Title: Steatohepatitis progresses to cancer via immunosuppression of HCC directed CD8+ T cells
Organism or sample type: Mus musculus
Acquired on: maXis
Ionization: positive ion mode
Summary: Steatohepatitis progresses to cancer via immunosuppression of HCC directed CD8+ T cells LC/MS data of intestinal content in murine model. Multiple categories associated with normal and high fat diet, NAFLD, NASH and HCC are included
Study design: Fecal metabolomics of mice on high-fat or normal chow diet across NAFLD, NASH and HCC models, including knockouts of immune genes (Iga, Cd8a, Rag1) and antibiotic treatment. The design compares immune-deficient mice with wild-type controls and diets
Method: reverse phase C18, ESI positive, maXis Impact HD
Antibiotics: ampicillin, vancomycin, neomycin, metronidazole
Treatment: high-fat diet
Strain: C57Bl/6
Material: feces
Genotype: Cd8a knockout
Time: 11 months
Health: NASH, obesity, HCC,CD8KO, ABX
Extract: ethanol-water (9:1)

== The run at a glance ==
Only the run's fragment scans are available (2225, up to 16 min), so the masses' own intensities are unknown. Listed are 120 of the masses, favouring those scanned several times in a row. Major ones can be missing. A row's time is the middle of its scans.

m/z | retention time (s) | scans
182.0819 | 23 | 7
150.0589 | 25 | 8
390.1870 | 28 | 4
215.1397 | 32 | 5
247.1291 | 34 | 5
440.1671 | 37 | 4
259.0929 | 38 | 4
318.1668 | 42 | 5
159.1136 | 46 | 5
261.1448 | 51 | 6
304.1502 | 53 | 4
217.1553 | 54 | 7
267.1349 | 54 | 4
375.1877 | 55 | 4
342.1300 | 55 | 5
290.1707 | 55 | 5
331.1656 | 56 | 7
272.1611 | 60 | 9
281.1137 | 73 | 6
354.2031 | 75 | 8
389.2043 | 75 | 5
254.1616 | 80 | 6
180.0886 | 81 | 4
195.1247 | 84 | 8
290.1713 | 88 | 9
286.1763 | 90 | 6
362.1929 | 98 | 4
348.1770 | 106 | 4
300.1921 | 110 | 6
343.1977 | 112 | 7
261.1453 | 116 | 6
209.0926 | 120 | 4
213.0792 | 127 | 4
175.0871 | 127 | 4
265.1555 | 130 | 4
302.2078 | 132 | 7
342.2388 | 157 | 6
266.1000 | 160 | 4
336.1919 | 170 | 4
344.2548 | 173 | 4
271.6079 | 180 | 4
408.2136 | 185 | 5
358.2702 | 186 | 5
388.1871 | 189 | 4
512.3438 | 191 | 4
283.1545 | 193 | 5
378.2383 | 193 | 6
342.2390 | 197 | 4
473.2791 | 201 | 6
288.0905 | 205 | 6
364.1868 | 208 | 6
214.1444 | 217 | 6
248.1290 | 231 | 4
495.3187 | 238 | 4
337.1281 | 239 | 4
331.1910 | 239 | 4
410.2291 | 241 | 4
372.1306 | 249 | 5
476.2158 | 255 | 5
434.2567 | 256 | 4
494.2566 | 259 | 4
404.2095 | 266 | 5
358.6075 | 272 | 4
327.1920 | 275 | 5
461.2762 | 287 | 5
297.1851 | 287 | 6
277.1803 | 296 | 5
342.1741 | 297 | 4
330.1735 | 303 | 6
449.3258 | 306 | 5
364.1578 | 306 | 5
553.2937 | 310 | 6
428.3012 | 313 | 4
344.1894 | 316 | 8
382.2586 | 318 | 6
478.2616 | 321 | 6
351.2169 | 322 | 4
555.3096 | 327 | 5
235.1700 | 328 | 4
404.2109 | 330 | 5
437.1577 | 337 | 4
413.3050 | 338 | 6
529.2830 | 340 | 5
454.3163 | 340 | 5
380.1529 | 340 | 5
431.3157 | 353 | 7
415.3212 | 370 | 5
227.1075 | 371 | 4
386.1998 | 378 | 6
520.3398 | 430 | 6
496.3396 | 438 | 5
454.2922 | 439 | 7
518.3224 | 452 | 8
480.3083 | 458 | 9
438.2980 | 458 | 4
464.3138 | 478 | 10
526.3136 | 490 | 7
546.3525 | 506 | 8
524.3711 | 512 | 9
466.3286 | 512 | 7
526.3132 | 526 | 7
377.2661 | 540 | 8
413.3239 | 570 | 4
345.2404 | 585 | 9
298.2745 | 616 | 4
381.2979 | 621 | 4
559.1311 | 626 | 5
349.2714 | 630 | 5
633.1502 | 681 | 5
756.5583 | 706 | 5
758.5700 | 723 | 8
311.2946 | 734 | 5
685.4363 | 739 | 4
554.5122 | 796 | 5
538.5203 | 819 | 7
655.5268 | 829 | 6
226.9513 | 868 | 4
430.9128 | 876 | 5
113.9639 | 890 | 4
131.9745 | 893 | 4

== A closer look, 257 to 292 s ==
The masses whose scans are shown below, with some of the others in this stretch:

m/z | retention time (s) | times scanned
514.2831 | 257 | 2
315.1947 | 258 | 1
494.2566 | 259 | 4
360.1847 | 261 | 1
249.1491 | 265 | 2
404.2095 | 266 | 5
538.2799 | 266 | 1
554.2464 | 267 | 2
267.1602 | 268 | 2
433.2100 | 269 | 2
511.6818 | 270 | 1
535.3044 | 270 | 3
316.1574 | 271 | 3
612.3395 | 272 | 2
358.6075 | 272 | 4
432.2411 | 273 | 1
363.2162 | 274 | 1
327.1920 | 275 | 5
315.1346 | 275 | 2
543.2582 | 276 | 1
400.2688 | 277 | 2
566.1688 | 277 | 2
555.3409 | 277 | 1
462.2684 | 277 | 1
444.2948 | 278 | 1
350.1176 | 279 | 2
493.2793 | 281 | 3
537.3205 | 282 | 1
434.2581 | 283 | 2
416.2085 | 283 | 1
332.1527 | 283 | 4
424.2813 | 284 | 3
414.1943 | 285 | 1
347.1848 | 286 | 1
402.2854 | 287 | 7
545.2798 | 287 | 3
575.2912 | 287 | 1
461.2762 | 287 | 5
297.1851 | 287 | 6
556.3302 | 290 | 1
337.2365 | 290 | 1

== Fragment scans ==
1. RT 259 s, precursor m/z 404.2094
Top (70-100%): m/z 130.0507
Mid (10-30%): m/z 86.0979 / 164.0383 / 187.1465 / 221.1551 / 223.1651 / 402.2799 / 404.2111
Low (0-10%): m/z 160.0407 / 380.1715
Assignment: Fragments with one fitting formula: 86.0979 C5H12N+. Ranked ion formulas (unconfirmed): C22H31ClN3O2+ 0.09. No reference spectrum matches.

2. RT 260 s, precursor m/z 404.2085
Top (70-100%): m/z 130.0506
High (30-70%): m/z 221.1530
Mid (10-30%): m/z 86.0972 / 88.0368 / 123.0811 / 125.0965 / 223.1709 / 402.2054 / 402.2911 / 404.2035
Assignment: Fragments with one fitting formula: 86.0972 C5H12N+. Possible markers: 86.0972 (leucine or isoleucine immonium). Formula: undetermined. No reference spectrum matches.

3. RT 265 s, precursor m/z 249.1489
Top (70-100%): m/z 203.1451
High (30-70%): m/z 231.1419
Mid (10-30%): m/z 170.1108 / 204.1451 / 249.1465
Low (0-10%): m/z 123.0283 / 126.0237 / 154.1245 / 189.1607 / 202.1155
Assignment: Likely formula C15H20O3 ([M+H]+, ion C15H21O3+). (p = 0.80).
Fragment ions: 249.1465 = C15H21O3+ precursor | 203.1451 = C14H19O+ (loss of CH2O2)

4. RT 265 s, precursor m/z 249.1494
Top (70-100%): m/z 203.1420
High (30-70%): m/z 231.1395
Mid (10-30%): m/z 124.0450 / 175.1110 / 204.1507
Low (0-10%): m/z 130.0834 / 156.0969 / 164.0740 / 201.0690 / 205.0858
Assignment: The ion is C15H21O3+. (p = 0.98).
Fragment ions: 231.1395 = C15H19O2+ (loss of H2O) | 205.0858 = C12H13O3+ (loss of C3H8) | 203.1420 = C14H19O+ (loss of CH2O2) | 175.1110 = C12H15O+ (loss of C3H6O2)

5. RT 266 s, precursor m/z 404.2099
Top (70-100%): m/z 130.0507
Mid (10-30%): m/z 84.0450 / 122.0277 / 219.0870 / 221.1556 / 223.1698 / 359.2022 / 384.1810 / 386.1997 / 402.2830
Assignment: Losses from the precursor: H2O to 386.1997. Fragments with one fitting formula: 84.0450 C4H6NO+. Possible markers: 84.0450 (glutamate or glutamine fragment). Formula: undetermined. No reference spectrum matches.

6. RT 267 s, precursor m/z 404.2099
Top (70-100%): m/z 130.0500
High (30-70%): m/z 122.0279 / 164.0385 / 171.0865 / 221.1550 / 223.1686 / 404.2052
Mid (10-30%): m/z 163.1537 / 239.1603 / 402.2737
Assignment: Tentative composition C19H34NO6S+. (p = 0.60).
Fragment ions: 404.2052 = C19H34NO6S+ precursor | 223.1686 = C14H23O2+ | 164.0385 = C5H10NO3S+ | 130.0500 = C5H8NO3+ | 122.0279 = C3H8NO2S+

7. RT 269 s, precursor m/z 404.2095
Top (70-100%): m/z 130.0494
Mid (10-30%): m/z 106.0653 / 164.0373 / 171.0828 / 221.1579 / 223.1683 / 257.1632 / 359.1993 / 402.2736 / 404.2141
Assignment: Formula: undetermined. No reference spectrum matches.

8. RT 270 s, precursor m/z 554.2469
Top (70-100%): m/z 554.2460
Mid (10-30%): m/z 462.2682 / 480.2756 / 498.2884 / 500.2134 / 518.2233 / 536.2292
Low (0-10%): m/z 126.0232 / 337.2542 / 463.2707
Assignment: Losses from the precursor: 2 H2O to 518.2233, 3 H2O to 500.2134. Formula: undetermined. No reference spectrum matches.

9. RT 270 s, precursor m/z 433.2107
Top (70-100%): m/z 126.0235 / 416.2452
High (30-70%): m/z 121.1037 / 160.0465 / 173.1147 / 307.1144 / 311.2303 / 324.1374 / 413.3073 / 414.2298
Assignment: Formula: undetermined. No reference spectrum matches.

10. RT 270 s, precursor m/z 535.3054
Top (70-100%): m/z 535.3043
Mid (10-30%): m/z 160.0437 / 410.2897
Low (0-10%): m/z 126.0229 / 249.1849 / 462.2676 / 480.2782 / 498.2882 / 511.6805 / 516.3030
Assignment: Tentative composition C25H47N2O8S+. This scan alone may not settle the call. (p = 0.72).
Ranked candidates for C25H46N2O8S [M+H]+: C[N+](C)(C)CC(CC(=O)[O-])OC(=O)CCCCCCCC=CCCCCCC(=O)NCCS(=O)(=O)O (in silico) 13% | something else 87%
Fragment ions: 535.3043 = C25H47N2O8S+ precursor | 249.1849 = C16H25O2+ | 160.0437 = C6H10NO2S+ | 126.0229 = C2H8NO3S+

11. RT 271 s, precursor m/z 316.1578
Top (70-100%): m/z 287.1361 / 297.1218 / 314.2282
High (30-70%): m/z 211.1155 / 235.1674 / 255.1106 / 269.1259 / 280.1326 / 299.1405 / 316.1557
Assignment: Formula: undetermined. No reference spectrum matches.

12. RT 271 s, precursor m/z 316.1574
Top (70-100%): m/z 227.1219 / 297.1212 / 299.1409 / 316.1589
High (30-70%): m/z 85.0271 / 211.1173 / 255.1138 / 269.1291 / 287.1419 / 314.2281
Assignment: Formula: undetermined. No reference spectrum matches.

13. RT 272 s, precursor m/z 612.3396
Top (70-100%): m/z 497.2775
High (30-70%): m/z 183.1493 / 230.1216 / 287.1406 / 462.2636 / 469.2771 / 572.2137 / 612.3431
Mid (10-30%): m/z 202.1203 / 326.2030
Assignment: Likely formula C32H45N5O7 ([M+H]+, ion C32H46N5O7+). This scan alone may not settle the call. (p = 0.82).
Fragment ions: 612.3431 = C32H46N5O7+ precursor | 497.2775 = C27H37N4O5+ | 326.2030 = C11H28N5O6+ | 183.1493 = C10H19N2O+

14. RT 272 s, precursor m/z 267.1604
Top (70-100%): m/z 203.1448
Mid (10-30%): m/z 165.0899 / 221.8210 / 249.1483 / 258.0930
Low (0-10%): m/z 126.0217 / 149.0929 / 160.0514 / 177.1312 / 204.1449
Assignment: Tentative composition C15H23O4+. (p = 0.72).
Fragment ions: 249.1483 = C15H21O3+ (loss of H2O) | 203.1448 = C14H19O+ (loss of CH2O2 + H2O) | 165.0899 = C10H13O2+

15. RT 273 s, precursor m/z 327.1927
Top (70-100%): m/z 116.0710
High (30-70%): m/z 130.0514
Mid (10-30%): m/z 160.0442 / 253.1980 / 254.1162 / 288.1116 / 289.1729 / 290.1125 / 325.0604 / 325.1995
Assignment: Likely formula C16H26N2O5 ([M+H]+, ion C16H27N2O5+). This scan alone may not settle the call. (p = 0.75).
Fragment ions: 289.1729 = C13H25N2O5+ (loss of C3H2) | 130.0514 = C5H8NO3+ | 116.0710 = C5H10NO2+

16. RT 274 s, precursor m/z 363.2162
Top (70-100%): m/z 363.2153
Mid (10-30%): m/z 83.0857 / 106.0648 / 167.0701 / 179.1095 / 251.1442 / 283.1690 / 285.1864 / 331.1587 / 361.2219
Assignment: Tentative composition C21H31O5+. This scan alone may not settle the call.

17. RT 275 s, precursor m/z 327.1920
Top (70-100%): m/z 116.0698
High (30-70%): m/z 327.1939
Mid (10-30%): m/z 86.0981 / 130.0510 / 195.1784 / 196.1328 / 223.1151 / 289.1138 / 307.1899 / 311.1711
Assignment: Likely formula C16H26N2O5 ([M+H]+, ion C16H27N2O5+). This scan alone may not settle the call. (p = 0.76).
Fragment ions: 327.1939 = C16H27N2O5+ precursor | 196.1328 = C11H18NO2+ | 130.0510 = C5H8NO3+ | 116.0698 = C5H10NO2+ | 86.0981 = C5H12N+

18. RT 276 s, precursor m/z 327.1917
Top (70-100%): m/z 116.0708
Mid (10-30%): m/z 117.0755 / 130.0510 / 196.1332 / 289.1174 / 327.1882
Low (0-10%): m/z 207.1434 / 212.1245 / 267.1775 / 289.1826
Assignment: Tentative composition C16H27N2O5+. (p = 0.58).
Fragment ions: 327.1882 = C16H27N2O5+ precursor | 196.1332 = C11H18NO2+ | 130.0510 = C5H8NO3+ | 116.0708 = C5H10NO2+

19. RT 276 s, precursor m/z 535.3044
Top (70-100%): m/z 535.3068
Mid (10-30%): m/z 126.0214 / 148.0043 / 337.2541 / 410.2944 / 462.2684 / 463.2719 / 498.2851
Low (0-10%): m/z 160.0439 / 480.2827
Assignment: Tentative composition C25H47N2O8S+. This scan alone may not settle the call. (p = 0.67).
Ranked candidates for C25H46N2O8S [M+H]+: C[N+](C)(C)CC(CC(=O)[O-])OC(=O)CCCCCCCC=CCCCCCC(=O)NCCS(=O)(=O)O (in silico) 13% | something else 87%
Fragment ions: 535.3068 = C25H47N2O8S+ precursor | 463.2719 = C23H43O7S+ (loss of C2H4N2O) | 160.0439 = C6H10NO2S+ | 126.0214 = C2H8NO3S+

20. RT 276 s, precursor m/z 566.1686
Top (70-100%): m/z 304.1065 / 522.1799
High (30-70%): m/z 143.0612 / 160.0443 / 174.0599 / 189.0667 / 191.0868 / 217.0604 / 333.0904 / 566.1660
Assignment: Likely formula C27H27N5O7S ([M+H]+, ion C27H28N5O7S+). This scan alone may not settle the call. (p = 0.88).
Fragment ions: 566.1660 = C27H28N5O7S+ precursor | 522.1799 = C26H28N5O5S+ (loss of CO2) | 189.0667 = C10H9N2O2+ | 174.0599 = C7H12NO2S+ | 160.0443 = C6H10NO2S+ | 143.0612 = C9H7N2+

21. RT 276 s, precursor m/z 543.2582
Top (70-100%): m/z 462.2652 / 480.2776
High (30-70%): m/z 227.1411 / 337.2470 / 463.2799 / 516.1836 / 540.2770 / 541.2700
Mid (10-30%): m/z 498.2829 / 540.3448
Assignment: Formula: undetermined. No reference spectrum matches.

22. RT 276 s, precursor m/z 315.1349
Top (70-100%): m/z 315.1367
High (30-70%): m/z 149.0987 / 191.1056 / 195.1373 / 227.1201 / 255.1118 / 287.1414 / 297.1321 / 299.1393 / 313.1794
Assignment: Tentative composition C17H19N2O4+. This scan alone may not settle the call.

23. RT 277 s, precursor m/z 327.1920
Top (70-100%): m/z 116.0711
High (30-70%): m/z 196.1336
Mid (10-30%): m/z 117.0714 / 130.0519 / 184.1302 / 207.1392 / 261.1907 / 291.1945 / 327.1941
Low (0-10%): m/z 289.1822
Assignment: Likely formula C16H26N2O5 ([M+H]+, ion C16H27N2O5+). This scan alone may not settle the call. (p = 0.72).
Fragment ions: 327.1941 = C16H27N2O5+ precursor | 207.1392 = C13H19O2+ | 196.1336 = C11H18NO2+ | 117.0714 = C9H9+ | 116.0711 = C5H10NO2+

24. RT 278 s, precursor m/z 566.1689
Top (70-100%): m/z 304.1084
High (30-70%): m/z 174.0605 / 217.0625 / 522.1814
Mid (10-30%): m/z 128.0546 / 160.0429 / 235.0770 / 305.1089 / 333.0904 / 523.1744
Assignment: Likely formula C27H27N5O7S ([M+H]+, ion C27H28N5O7S+). This scan alone may not settle the call. (p = 0.84).
Fragment ions: 522.1814 = C26H28N5O5S+ (loss of CO2) | 160.0429 = C6H10NO2S+

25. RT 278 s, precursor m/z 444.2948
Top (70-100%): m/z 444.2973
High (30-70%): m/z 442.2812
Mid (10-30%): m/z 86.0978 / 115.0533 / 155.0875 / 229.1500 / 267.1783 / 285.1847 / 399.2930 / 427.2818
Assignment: Fragments with one fitting formula: 86.0978 C5H12N+. Possible markers: 86.0978 (leucine or isoleucine immonium). Formula: undetermined. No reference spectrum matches.

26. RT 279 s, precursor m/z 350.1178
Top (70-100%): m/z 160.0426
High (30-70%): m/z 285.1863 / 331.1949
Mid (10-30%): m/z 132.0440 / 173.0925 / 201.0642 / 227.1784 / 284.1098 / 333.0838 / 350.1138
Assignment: Tentatively Ampicillin, CC1(C)SC2C(NC(=O)C(N)c3ccccc3)C(=O)N2C1C(=O)O or a related isomer (C16H19N3O4S, [M+H]+). This scan alone may not settle the call. (p = 0.53).
Fragment ions: 350.1138 = C16H20N3O4S+ precursor | 201.0642 = C11H9N2O2+ | 173.0925 = C7H13N2O3+ | 160.0426 = C6H10NO2S+ | 132.0440 = C8H6NO+

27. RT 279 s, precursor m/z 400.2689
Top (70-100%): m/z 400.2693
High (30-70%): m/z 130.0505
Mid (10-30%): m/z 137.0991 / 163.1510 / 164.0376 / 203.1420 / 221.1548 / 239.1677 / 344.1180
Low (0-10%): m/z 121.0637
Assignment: Tentative composition C21H38NO6+. (p = 0.58).
Fragment ions: 400.2693 = C21H38NO6+ precursor | 221.1548 = C14H21O2+ | 203.1420 = C14H19O+ | 130.0505 = C5H8NO3+ | 121.0637 = C8H9O+

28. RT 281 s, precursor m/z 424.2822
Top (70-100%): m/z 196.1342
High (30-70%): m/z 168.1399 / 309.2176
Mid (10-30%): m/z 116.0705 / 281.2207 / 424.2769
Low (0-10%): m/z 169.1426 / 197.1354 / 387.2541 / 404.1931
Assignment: Likely formula C22H37N3O5 ([M+H]+, ion C22H38N3O5+). (p = 0.93).
Fragment ions: 424.2769 = C22H38N3O5+ precursor | 309.2176 = C17H29N2O3+ | 281.2207 = C16H29N2O2+ | 196.1342 = C11H18NO2+ | 168.1399 = C10H18NO+ | 116.0705 = C5H10NO2+

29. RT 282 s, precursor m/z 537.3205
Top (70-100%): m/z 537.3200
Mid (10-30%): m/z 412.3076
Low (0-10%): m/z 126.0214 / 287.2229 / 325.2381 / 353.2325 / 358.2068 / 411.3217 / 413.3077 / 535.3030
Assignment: Likely formula C25H48N2O8S ([M+H]+, ion C25H49N2O8S+). (p = 0.92).
Ranked candidates for C25H48N2O8S [M+H]+: C[N+](C)(C)CC(CC(=O)[O-])OC(=O)CCCCCCCCCCCCCCC(=O)NCCS(=O)(=O)O (in silico) 19% | something else 81%
Fragment ions: 537.3200 = C25H49N2O8S+ precursor | 413.3077 = C24H45O3S+ | 412.3076 = C23H42NO5+ | 411.3217 = C23H43N2O4+ | 358.2068 = C18H32NO4S+ | 325.2381 = C19H33O4+ | 287.2229 = C16H31O4+ | 126.0214 = C2H8NO3S+

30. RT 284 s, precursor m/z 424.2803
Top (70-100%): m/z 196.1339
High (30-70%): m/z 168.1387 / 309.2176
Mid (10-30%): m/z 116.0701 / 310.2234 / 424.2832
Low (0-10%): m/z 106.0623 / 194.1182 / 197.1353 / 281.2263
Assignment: Likely formula C22H37N3O5 ([M+H]+, ion C22H38N3O5+). (p = 0.94).
Fragment ions: 424.2832 = C22H38N3O5+ precursor | 309.2176 = C17H29N2O3+ | 281.2263 = C21H29+ | 196.1339 = C11H18NO2+ | 194.1182 = C11H16NO2+ | 168.1387 = C10H18NO+ | 116.0701 = C5H10NO2+

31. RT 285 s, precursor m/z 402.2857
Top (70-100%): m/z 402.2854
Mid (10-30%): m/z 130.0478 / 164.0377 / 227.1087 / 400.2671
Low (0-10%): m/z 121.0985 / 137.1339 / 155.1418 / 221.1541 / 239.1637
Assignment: The ion is C21H40NO6+. This scan alone may not settle the call.

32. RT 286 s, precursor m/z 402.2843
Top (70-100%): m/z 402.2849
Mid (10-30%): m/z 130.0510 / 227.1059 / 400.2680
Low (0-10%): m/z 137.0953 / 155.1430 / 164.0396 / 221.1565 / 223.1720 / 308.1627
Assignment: The ion is C21H40NO6+. This scan alone may not settle the call.

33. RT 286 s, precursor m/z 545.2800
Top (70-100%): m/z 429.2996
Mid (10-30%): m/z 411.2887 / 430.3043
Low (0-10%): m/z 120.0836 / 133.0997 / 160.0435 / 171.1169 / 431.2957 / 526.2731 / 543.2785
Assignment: Tentative composition C27H45O9S+. This scan alone may not settle the call. (p = 0.86).
Fragment ions: 431.2957 = C23H43O7+ | 429.2996 = C24H45O4S+ | 411.2887 = C24H43O3S+ | 171.1169 = C13H15+ | 133.0997 = C10H13+

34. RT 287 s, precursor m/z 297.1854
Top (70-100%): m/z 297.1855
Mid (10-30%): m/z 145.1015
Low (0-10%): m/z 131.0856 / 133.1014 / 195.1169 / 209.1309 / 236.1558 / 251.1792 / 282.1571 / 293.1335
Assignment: The ion is C20H25O2+.

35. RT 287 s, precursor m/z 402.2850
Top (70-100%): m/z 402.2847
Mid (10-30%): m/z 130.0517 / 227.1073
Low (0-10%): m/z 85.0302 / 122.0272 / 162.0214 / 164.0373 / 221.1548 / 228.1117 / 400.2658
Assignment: The ion is C21H40NO6+. This scan alone may not settle the call.

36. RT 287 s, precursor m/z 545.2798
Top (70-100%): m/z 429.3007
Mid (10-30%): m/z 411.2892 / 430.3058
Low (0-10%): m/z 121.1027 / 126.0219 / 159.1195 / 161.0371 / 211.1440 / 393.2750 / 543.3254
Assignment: Tentative composition C27H45O9S+. (p = 0.83). Likely class: Steroids and steroid derivatives. This scan alone may not settle the call.
Fragment ions: 429.3007 = C24H45O4S+ | 411.2892 = C24H43O3S+ | 159.1195 = C9H19S+ | 121.1027 = C9H13+

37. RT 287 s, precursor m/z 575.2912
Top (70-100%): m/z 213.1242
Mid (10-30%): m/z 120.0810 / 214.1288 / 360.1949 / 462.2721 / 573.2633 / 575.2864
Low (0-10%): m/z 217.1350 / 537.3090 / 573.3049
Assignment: Fragments with one fitting formula: 120.0810 C8H10N+. Possible markers: 120.0810 (phenylalanine immonium). Formula: undetermined. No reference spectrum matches.

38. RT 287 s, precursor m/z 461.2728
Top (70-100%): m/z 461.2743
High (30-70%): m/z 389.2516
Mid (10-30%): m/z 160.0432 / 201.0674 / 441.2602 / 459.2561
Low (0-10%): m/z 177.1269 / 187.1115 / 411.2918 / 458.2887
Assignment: Tentative composition C21H42NaO9+. This ion alone may not settle the call.

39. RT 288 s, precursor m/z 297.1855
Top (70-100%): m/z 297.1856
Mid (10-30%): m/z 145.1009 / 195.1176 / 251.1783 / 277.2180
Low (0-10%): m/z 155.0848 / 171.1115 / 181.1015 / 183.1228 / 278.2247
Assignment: The ion is C20H25O2+.

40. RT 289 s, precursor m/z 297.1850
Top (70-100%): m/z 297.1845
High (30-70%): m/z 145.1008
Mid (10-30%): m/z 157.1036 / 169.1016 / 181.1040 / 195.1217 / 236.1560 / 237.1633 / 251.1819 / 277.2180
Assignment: The ion is C20H25O2+.

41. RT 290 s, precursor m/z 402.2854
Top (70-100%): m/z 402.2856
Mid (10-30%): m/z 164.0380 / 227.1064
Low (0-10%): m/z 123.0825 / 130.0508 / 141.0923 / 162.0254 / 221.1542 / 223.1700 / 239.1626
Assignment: The ion is C21H40NO6+. This scan alone may not settle the call.

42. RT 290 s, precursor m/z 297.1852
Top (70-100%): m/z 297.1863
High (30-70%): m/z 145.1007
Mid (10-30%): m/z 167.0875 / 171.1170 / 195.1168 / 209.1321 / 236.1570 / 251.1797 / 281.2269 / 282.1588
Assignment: Losses from the precursor: CH2O2 to 251.1797. Ranked ion formulas (unconfirmed): C20H25O2+ 0.92. Under C20H25O2+: assigned ions: 251.1797 C19H23+, 209.1321 C16H17+, 195.1168 C15H15+, 171.1170 C13H15+, 145.1007 C11H13+. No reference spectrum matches.

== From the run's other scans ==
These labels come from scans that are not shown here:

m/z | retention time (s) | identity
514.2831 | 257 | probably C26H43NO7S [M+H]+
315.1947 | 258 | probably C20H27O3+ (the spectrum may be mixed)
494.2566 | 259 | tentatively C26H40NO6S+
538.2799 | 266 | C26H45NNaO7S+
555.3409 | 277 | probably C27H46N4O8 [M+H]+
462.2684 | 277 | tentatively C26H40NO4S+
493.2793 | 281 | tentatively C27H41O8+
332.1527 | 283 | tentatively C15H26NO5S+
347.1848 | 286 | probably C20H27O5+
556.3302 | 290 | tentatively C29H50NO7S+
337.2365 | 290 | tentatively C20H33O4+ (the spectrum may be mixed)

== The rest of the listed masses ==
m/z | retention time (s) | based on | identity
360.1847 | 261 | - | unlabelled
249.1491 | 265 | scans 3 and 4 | probably C15H20O3 [M+H]+
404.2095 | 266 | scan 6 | tentatively C19H34NO6S+
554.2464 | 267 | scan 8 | unlabelled
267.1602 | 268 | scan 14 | tentatively C15H23O4+
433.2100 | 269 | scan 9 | unlabelled
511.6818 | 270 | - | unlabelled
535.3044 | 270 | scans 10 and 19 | tentatively C25H47N2O8S+
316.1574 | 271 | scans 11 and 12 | unlabelled
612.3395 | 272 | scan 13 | probably C32H45N5O7 [M+H]+
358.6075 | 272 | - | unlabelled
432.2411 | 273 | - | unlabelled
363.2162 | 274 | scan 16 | tentatively C21H31O5+
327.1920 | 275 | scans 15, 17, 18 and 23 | probably C16H26N2O5 [M+H]+
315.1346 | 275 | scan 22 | tentatively C17H19N2O4+
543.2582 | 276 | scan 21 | unlabelled
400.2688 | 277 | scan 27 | tentatively C21H38NO6+
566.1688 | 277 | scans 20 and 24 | probably C27H27N5O7S [M+H]+
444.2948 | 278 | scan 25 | unlabelled
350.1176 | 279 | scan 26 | tentatively Ampicillin or an isomer, C16H19N3O4S [M+H]+
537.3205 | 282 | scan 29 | probably C25H48N2O8S [M+H]+
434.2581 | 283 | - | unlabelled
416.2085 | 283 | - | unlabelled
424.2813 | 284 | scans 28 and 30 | probably C22H37N3O5 [M+H]+
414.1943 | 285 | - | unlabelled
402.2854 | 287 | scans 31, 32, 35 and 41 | probably C21H40NO6+
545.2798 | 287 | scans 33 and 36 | tentatively C27H45O9S+
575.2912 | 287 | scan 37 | unlabelled
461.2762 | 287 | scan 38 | tentatively C21H42NaO9+
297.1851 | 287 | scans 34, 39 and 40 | probably C20H25O2+